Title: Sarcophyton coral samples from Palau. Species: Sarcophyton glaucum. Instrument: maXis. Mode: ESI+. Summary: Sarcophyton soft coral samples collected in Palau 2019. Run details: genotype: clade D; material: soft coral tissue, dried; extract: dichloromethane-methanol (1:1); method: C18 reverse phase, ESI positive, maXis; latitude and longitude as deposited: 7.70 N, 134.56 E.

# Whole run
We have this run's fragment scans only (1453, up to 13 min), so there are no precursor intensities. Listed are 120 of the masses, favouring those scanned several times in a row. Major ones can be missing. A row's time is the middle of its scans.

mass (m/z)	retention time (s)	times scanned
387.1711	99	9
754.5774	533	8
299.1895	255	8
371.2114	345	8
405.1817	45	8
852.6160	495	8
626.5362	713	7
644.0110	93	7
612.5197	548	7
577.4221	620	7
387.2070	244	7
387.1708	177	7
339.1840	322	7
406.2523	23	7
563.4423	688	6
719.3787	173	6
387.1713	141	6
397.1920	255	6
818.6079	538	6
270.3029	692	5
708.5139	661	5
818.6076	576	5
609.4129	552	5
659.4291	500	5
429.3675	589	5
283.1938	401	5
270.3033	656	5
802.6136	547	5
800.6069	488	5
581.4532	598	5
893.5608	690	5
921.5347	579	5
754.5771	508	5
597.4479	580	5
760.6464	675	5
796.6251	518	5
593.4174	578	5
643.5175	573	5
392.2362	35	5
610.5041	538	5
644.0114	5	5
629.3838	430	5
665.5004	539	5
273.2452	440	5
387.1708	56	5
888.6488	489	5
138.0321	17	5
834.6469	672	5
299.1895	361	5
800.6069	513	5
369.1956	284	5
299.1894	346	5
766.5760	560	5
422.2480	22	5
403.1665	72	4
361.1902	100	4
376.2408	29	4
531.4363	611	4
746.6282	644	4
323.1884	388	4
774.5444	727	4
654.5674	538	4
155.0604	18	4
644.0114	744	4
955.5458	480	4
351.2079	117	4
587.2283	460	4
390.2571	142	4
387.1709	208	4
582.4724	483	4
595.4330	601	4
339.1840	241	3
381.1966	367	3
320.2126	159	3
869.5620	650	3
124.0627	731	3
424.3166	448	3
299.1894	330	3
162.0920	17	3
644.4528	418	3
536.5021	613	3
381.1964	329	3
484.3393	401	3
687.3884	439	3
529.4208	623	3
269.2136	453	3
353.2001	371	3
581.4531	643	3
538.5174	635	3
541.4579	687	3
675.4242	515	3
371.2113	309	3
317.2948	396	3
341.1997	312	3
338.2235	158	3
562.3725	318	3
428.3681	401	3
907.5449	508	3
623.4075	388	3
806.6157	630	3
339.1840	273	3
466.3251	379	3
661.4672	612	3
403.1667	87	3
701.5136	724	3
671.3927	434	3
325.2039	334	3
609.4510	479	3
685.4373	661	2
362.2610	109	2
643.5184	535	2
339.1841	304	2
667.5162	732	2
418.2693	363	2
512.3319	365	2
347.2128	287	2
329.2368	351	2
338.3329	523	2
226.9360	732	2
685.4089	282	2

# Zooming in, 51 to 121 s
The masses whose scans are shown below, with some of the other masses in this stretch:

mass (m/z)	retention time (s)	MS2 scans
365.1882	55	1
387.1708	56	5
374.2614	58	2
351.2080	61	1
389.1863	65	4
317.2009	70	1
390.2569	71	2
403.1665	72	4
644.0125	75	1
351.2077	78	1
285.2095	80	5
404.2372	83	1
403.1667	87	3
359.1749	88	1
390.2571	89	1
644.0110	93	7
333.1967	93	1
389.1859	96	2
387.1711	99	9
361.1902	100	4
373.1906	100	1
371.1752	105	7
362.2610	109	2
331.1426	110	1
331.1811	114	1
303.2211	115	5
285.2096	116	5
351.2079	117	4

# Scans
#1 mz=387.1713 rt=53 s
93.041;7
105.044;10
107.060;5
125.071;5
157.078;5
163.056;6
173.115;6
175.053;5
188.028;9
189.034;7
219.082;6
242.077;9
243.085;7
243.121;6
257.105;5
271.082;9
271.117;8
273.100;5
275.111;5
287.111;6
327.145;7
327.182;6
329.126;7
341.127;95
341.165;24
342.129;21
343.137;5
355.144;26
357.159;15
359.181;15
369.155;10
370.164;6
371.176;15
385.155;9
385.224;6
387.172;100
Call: Tentative composition C24H23N2O3+. A better scan would help confirm this. Confidence 0.74.
Fragment ions:
  387.172 C24H23N2O3+ precursor
  357.159 C23H21N2O2+ (CH2O lost)
  355.144 C23H19N2O2+ (CH4O lost)
  341.165 C23H21N2O+ (CH2O2 lost)
  341.127 C22H17N2O2+ (C2H6O lost)
  125.071 C6H9N2O+
  107.060 C6H7N2+
  105.044 C6H5N2+

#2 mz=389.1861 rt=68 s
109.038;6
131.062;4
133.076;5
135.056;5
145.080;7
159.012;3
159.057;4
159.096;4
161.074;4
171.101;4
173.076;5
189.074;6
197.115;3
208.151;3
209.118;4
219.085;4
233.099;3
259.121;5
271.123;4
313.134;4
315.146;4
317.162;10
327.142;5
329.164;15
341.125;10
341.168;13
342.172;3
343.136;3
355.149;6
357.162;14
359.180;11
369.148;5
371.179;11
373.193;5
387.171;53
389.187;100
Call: Precursor loses C2H4O2 to 329.164.

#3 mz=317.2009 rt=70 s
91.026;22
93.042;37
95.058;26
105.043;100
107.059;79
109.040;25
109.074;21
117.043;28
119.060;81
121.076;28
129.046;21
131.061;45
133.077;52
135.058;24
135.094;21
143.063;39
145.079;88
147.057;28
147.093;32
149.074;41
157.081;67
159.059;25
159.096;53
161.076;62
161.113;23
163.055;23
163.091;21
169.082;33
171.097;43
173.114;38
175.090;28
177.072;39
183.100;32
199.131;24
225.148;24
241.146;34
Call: Fragments with one fitting formula: 119.060 C7H7N2+.

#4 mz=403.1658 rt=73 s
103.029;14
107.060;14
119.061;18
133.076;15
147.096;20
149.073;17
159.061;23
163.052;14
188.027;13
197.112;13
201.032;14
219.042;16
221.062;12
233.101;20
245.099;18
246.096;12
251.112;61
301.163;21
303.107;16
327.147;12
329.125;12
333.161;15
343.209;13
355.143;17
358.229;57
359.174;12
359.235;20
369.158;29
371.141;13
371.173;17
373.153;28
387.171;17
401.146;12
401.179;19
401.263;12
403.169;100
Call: Precursor loses CO2 to 359.174. Fragments with one fitting formula: 119.061 C7H7N2+, 107.060 C6H7N2+.

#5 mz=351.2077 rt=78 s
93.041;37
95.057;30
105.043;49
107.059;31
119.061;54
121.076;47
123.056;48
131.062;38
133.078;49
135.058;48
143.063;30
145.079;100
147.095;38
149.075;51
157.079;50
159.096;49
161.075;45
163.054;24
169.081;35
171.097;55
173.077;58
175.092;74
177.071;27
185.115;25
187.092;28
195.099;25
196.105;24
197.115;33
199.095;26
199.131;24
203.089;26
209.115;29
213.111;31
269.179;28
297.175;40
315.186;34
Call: Precursor loses 2 H2O to 315.186, 3 H2O to 297.175. Fragments with one fitting formula: 123.056 C6H7N2O+, 119.061 C7H7N2+.

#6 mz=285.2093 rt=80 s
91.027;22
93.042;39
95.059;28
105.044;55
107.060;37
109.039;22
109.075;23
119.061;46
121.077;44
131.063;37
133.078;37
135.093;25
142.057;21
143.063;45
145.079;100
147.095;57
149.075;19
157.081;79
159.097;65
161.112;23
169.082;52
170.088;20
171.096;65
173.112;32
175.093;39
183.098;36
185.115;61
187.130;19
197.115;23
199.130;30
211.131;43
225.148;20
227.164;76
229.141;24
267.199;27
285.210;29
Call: Precursor loses H2O to 267.199. Fragments with one fitting formula: 119.061 C7H7N2+.

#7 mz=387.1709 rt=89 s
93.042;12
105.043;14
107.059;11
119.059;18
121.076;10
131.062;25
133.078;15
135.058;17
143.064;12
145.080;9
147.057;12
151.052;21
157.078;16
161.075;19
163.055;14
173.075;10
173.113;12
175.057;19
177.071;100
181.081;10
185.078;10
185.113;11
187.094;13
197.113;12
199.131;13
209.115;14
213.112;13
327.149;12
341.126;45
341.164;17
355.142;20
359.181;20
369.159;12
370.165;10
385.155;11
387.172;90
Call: Tentative composition C24H23N2O3+. A better scan would help confirm this.

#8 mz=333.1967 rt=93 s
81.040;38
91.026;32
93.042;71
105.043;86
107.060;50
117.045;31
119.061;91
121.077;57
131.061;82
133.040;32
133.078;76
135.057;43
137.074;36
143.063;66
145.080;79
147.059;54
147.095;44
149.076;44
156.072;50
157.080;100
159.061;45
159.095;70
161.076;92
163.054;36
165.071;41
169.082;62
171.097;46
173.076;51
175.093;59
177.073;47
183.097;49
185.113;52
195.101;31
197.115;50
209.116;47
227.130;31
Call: Fragments with one fitting formula: 119.061 C7H7N2+, 117.045 C7H5N2+.

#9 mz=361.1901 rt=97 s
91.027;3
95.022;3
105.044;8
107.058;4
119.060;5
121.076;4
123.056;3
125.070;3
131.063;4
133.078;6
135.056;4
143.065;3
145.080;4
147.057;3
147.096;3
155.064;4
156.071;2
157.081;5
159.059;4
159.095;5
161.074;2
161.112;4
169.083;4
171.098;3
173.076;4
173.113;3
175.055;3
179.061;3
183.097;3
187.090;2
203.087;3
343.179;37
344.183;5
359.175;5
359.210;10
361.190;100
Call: Tentative composition C21H26N2NaO2+.

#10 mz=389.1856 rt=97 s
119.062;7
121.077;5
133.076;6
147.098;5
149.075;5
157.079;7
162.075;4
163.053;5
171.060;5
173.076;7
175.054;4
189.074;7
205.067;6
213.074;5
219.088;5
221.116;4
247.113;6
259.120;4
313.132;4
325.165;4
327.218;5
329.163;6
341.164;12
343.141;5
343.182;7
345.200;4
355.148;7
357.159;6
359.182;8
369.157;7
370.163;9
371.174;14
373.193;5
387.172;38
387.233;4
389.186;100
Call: Tentative composition C19H26ClN6O+. A better scan would help confirm this.

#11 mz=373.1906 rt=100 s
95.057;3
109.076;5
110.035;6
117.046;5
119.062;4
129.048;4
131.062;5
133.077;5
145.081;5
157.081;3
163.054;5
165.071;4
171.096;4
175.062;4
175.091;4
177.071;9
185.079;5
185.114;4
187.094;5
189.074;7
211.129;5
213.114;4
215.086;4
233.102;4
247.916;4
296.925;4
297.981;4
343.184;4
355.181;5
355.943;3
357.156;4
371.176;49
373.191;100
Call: Fragments with one fitting formula: 110.035 C4H4N3O+, 109.076 C6H9N2+.

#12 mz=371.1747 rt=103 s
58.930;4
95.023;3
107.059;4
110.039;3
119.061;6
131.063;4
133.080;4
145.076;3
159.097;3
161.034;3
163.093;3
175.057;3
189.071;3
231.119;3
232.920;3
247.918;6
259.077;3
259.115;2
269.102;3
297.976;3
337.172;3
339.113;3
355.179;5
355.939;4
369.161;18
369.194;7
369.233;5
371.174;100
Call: Tentative composition C19H24ClN6+. This ion alone may not settle the call.

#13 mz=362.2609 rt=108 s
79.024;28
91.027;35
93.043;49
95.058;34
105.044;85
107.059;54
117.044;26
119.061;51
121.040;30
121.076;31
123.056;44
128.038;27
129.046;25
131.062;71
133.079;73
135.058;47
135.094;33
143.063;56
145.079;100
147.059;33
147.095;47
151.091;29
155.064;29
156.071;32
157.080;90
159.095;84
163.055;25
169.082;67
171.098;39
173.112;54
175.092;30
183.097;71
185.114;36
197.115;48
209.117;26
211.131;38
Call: Fragments with one fitting formula: 163.055 C13H7+, 119.061 C7H7N2+, 117.044 C7H5N2+.

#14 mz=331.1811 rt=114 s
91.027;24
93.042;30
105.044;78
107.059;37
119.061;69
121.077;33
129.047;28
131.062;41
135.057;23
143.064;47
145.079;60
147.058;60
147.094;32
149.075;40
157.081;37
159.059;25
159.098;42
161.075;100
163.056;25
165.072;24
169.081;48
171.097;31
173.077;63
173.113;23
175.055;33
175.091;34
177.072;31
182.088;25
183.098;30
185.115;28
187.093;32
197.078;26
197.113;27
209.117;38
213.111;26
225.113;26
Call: Fragments with one fitting formula: 119.061 C7H7N2+.

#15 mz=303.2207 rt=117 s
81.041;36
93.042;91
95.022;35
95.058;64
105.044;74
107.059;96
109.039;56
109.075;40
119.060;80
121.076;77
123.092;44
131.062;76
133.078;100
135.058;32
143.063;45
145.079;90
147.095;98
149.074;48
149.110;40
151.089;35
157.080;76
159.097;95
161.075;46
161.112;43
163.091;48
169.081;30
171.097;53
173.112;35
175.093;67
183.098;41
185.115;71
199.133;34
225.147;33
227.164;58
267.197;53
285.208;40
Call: Precursor loses H2O to 285.208.

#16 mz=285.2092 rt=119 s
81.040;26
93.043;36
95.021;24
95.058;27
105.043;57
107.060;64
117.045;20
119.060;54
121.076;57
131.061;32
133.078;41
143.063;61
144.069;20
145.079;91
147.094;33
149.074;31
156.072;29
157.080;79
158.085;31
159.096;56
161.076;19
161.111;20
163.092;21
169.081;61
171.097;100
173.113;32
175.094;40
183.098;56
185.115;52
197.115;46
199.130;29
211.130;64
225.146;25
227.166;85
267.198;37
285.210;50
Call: Precursor loses H2O to 267.198. Fragments with one fitting formula: 117.045 C7H5N2+.

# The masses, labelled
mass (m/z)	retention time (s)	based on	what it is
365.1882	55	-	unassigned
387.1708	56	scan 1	tentatively C24H23N2O3+
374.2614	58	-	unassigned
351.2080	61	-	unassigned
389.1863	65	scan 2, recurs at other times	unassigned (perhaps background, or a peak's tail)
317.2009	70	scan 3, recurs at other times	unassigned (perhaps background, or a peak's tail)
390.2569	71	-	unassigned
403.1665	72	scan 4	unassigned
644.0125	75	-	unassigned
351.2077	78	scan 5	unassigned
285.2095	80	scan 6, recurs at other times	unassigned (perhaps background, or a peak's tail)
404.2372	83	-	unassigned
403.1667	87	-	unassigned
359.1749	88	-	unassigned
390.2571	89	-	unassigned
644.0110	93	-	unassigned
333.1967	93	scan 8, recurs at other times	unassigned (perhaps background, or a peak's tail)
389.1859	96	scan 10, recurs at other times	tentatively C19H26ClN6O+ (perhaps background, or a peak's tail)
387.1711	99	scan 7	tentatively C24H23N2O3+
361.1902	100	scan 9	tentatively C21H26N2NaO2+
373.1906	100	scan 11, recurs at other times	unassigned (perhaps background, or a peak's tail)
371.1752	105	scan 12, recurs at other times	tentatively C19H24ClN6+ (perhaps background, or a peak's tail)
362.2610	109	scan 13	unassigned
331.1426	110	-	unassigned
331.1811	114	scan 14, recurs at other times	unassigned (perhaps background, or a peak's tail)
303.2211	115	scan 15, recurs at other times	unassigned (perhaps background, or a peak's tail)
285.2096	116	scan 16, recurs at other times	unassigned (perhaps background, or a peak's tail)
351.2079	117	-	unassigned